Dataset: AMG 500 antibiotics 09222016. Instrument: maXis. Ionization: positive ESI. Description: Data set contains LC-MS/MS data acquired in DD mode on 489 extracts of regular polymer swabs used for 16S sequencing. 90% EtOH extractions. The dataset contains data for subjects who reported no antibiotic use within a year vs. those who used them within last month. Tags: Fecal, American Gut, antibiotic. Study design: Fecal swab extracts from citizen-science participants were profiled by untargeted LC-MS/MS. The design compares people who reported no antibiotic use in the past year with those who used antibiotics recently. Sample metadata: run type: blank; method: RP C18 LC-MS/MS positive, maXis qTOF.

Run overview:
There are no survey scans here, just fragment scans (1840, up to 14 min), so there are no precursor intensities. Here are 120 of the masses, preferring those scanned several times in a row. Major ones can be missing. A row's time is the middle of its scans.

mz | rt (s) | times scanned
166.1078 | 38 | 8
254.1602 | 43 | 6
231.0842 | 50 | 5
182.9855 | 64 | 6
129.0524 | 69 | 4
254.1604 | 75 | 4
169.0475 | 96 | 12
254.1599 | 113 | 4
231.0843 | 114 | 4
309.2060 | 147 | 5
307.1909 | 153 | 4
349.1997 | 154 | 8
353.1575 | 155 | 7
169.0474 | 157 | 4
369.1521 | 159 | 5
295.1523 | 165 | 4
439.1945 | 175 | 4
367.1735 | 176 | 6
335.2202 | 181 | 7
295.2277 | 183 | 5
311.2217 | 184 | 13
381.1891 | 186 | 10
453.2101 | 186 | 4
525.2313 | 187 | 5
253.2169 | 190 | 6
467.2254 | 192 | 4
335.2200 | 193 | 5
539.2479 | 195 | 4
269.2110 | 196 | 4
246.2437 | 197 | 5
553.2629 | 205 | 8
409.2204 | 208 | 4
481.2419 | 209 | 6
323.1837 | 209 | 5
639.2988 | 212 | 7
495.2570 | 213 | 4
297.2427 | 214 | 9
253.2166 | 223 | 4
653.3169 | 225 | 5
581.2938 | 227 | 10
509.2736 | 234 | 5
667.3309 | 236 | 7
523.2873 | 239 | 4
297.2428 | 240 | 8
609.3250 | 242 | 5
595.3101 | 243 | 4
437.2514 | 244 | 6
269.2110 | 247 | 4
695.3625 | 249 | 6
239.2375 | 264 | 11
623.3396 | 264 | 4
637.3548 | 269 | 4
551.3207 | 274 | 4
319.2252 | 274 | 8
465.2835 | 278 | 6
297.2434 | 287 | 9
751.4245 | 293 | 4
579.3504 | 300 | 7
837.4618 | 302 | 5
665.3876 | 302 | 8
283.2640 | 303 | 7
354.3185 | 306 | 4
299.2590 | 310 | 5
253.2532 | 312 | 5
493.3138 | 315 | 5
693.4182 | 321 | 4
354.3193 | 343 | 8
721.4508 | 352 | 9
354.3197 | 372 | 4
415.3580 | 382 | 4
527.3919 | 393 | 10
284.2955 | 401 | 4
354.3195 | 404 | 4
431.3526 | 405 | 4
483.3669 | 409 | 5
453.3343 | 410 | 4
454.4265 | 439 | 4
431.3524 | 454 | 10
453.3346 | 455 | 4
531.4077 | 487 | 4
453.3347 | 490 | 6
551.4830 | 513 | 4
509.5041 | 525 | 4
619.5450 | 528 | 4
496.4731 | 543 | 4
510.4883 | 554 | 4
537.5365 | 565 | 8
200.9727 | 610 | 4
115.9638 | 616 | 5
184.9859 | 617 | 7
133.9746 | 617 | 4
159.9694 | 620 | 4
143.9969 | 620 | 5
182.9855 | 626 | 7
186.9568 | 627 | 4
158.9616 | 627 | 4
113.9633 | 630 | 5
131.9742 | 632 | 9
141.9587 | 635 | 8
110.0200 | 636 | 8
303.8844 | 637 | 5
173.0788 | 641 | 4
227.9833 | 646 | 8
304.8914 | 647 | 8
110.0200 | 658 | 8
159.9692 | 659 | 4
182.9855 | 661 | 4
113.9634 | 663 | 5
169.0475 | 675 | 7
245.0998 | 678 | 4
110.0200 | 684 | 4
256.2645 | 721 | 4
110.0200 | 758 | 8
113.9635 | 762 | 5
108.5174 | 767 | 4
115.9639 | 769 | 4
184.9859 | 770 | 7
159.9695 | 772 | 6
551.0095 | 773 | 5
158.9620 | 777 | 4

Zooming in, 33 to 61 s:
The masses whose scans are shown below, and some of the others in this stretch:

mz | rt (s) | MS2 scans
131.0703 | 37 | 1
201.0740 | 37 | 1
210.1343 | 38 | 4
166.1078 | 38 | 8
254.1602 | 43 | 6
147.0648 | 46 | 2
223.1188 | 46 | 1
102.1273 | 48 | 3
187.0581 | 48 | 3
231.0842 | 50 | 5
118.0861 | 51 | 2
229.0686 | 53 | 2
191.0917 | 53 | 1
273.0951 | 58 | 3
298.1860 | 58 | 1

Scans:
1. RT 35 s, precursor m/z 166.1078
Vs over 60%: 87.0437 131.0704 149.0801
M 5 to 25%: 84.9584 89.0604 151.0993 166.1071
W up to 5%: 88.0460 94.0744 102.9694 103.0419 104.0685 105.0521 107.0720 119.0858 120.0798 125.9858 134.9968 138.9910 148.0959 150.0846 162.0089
C6H16NO4+; most likely C6H12O4 as [M+NH4]+. No structure assigned.
Assigned peaks: m/z 87.0437 C4H7O2+; m/z 89.0604 C4H9O2+ (C2H7NO2 lost); m/z 131.0704 C6H11O3+ (H2O + NH3 lost); m/z 149.0801 C6H13O4+ (NH3 lost); m/z 166.1071 precursor
Structure candidates for C6H12O4 [M+NH4]+, most likely first: 2-[2-(2-hydroxyethoxy)ethoxy]acetaldehyde, O=CCOCCOCCO: 40%; C=C(OCCO)OCCO (in silico): 5%; 2-(2-hydroxyethoxy)ethyl acetate, CC(=O)OCCOCCO: 3%; not listed: 52%

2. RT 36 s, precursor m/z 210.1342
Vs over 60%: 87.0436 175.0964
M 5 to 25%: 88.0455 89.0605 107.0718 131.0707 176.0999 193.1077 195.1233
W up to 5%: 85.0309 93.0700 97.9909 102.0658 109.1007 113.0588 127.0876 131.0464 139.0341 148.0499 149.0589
C8H20NO5+; most likely C8H16O5 as [M+NH4]+. No structure assigned.
Assigned peaks: m/z 87.0436 C4H7O2+; m/z 89.0605 C4H9O2+; m/z 131.0707 C6H11O3+; m/z 175.0964 C8H15O4+ (H2O + NH3 lost); m/z 193.1077 C8H17O5+ (NH3 lost)
Structure candidates for C8H16O5 [M+NH4]+, most likely first: 2-[2-[2-(2-hydroxyethoxy)ethoxy]ethoxy]acetaldehyde, O=CCOCCOCCOCCO: 8%; 1,4,7,10-tetraoxacyclododecan-2-ol, OC1COCCOCCOCCO1: 6%; 2-[2-(2-hydroxyethoxy)ethoxy]ethyl acetate, CC(=O)OCCOCCOCCO: 5%; not listed: 81%

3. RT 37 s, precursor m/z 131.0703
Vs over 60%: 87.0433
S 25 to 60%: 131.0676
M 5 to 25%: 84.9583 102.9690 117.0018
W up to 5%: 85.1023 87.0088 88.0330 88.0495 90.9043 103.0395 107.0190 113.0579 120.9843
Comes out with scan 1, and together they fit one molecule, C6H12O4, as [M+NH4]+ there and [M+H-H2O]+ here. From this scan alone: Small ions: 87.0433 C4H7O2+. Formula candidates: C6H11O3+, score 0.75. Top candidate: [M+H]+ of C6H10O3.

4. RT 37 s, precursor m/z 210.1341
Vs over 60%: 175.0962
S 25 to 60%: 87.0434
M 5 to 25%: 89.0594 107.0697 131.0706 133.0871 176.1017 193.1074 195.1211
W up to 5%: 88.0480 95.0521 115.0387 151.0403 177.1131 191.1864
Composition C8H20NO5+; not identified further.
Assigned peaks: m/z 87.0434 C4H7O2+; m/z 89.0594 C4H9O2+; m/z 107.0697 C4H11O3+; m/z 131.0706 C6H11O3+; m/z 175.0962 C8H15O4+ (H2O + NH3 lost); m/z 193.1074 C8H17O5+ (NH3 lost)

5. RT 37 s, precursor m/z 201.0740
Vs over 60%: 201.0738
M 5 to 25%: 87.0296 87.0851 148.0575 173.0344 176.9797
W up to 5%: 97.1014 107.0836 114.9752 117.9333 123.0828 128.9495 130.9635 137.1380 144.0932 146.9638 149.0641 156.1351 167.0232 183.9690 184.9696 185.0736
Reads as inorganic or metal-containing ion. A better scan would help confirm this.

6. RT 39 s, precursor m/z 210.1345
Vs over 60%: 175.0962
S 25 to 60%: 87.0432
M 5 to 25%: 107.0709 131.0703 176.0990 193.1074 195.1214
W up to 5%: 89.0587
C8H20NO5+; most likely C8H16O5 as [M+NH4]+. No structure assigned.
Assigned peaks: m/z 87.0432 C4H7O2+; m/z 89.0587 C4H9O2+; m/z 107.0709 C4H11O3+; m/z 131.0703 C6H11O3+; m/z 175.0962 C8H15O4+ (H2O + NH3 lost); m/z 193.1074 C8H17O5+ (NH3 lost)
Structure candidates for C8H16O5 [M+NH4]+, most likely first: 2-[2-[2-(2-hydroxyethoxy)ethoxy]ethoxy]acetaldehyde, O=CCOCCOCCOCCO: 8%; 1,4,7,10-tetraoxacyclododecan-2-ol, OC1COCCOCCOCCO1: 6%; 2-[2-(2-hydroxyethoxy)ethoxy]ethyl acetate, CC(=O)OCCOCCOCCO: 5%; not listed: 81%

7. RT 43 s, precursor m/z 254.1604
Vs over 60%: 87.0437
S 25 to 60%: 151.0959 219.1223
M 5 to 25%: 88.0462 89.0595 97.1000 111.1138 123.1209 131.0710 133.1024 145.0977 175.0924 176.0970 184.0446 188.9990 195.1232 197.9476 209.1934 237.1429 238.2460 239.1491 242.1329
Ion formula probably C10H24NO6+. A better scan would help confirm this.
Assigned peaks: m/z 87.0437 C4H7O2+; m/z 89.0595 C4H9O2+; m/z 131.0710 C6H11O3+; m/z 151.0959 C6H15O4+; m/z 195.1232 C8H19O5+ (C2H5NO lost); m/z 219.1223 C10H19O5+ (H2O + NH3 lost)

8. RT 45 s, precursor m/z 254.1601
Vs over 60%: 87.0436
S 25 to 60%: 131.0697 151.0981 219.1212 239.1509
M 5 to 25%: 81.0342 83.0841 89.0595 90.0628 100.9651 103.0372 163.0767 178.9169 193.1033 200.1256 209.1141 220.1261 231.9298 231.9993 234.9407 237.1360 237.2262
Ion formula probably C10H24NO6+. A better scan would help confirm this.
Assigned peaks: m/z 81.0342 C5H5O+; m/z 87.0436 C4H7O2+; m/z 89.0595 C4H9O2+; m/z 131.0697 C6H11O3+; m/z 151.0981 C9H13NO+•; m/z 219.1212 C10H19O5+ (H2O + NH3 lost)

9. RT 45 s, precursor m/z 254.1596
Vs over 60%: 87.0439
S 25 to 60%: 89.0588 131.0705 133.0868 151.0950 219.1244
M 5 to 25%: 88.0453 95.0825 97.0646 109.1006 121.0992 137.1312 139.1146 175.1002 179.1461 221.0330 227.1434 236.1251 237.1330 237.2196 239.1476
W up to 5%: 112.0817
Ion formula probably C10H24NO6+.
Assigned peaks: m/z 87.0439 C4H7O2+; m/z 89.0588 C4H9O2+; m/z 97.0646 C6H9O+; m/z 109.1006 C8H13+; m/z 131.0705 C6H11O3+; m/z 133.0868 C6H13O3+; m/z 237.1330 C10H21O6+ (NH3 lost)
Structure candidates for C10H20O6 [M+NH4]+, most likely first: OCCOC=COCCOCCOCCO: 13%; not listed: 87%

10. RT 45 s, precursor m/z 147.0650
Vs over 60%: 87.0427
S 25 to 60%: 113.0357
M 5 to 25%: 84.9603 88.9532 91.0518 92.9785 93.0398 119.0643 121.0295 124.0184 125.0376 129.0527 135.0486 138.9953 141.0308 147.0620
Composition C6H11O4+; not identified further. Much of the strong signal is not assigned to this ion.

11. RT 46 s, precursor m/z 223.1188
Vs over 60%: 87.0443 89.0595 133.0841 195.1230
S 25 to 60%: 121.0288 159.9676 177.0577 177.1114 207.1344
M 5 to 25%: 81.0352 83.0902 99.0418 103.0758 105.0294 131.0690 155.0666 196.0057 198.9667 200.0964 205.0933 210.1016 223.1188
Ion formula probably C9H19O6+. A better scan would help confirm this. Much of the strong signal is not assigned to this ion.

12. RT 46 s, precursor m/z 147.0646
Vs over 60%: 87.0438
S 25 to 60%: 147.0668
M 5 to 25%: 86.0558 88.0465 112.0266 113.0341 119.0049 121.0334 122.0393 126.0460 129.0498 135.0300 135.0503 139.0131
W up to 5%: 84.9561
C6H11O4+; most likely C6H10O4 as [M+H]+. No structure assigned.
Assigned peaks: m/z 87.0438 C4H7O2+ (C2H4O2 lost); m/z 147.0668 precursor

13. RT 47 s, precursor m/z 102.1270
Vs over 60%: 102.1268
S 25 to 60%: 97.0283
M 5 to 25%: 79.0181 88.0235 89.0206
Composition C6H16N+; not identified further. A better scan would help confirm this.

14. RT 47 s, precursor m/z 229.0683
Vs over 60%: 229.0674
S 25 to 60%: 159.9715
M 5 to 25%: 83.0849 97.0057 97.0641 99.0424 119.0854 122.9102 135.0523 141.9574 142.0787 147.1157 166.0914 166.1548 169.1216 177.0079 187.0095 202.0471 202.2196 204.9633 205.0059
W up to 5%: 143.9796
Small ions: 83.0849 C6H11+.

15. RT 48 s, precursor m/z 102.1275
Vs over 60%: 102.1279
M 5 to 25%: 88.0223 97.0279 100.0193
Ion formula probably C6H16N+. A better scan would help confirm this.

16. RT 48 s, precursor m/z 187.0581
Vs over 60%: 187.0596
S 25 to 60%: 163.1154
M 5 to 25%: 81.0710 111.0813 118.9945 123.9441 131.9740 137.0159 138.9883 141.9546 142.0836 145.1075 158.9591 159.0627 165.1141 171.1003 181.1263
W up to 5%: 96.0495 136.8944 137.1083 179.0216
Losses from the precursor: CO to 159.0627, C5H8 to 118.9945.

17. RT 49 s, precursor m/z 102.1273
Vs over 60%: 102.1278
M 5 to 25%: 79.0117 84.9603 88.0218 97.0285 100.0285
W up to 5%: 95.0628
Ion formula probably C6H16N+.

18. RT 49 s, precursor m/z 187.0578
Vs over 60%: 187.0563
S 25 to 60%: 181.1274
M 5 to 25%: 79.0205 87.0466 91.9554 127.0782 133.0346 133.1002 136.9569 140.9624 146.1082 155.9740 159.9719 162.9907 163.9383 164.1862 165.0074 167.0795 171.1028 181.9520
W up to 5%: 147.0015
Ion formula probably C6H12NaO5+. The call may need more than this one scan. Much of the strong signal is not assigned to this ion.

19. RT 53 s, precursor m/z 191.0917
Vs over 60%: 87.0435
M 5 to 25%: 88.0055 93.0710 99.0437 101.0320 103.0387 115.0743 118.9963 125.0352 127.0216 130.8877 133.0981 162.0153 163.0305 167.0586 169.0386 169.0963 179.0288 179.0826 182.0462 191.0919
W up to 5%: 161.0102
C8H15O5+; most likely C8H14O5 as [M+H]+. No structure assigned.
Assigned peaks: m/z 87.0435 C4H7O2+; m/z 99.0437 C5H7O2+ (C3H8O3 lost); m/z 103.0387 C4H7O3+ (C4H8O2 lost); m/z 115.0743 C6H11O2+ (C2H4O3 lost); m/z 191.0919 precursor
Structure candidates for C8H14O5 [M+H]+, most likely first: Diethylene glycol diacetate, CC(=O)OCCOCCOC(C)=O: 20%; CC(O)CC(=O)OC(C)CC(=O)O: 3%; not listed: 77%

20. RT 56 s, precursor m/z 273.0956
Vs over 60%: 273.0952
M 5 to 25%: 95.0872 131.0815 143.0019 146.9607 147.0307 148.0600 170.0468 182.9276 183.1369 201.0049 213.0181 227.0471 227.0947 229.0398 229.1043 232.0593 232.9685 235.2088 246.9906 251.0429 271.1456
Losses from the precursor: CO2 to 229.1043.

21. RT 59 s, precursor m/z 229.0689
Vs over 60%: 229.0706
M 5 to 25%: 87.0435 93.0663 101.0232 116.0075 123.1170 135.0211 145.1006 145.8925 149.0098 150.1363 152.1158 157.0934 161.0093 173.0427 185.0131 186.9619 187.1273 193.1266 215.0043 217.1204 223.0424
Small ions: 101.0232 C4H5O3+, 87.0435 C4H7O2+.

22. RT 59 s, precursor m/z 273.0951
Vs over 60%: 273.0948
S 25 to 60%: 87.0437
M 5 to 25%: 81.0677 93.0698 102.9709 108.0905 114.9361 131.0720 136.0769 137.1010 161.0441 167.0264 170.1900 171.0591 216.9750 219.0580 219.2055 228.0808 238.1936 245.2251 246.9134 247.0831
Small ions: 93.0698 C7H9+, 87.0437 C4H7O2+.

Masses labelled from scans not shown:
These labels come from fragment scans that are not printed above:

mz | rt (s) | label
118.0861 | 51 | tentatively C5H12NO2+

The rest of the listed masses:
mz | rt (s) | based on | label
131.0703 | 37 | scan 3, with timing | probably [M+H-H2O]+ of the molecule that gives 166.1078 (C6H12O4)
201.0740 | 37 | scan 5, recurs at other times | probably an inorganic or metal-containing ion (perhaps background, or a peak's tail)
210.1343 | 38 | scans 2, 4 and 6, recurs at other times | probably C8H16O5 [M+NH4]+ (perhaps background, or a peak's tail)
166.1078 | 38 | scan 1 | probably C6H12O4 [M+NH4]+
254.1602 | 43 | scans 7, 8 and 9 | tentatively C10H24NO6+
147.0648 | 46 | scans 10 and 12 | probably C6H10O4 [M+H]+
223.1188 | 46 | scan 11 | tentatively C9H19O6+ (the spectrum may be mixed)
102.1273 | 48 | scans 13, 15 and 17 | probably C6H16N+
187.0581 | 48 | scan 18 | tentatively C6H12NaO5+ (the spectrum may be mixed)
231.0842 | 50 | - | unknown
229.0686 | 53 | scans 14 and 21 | unknown
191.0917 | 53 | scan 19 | probably C8H14O5 [M+H]+
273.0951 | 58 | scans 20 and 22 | unknown
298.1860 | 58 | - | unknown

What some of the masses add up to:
- At 38 s, 2 masses probably come from one molecule, C6H12O4: 166.1078 [M+NH4]+ and 131.0703 [M+H-H2O]+.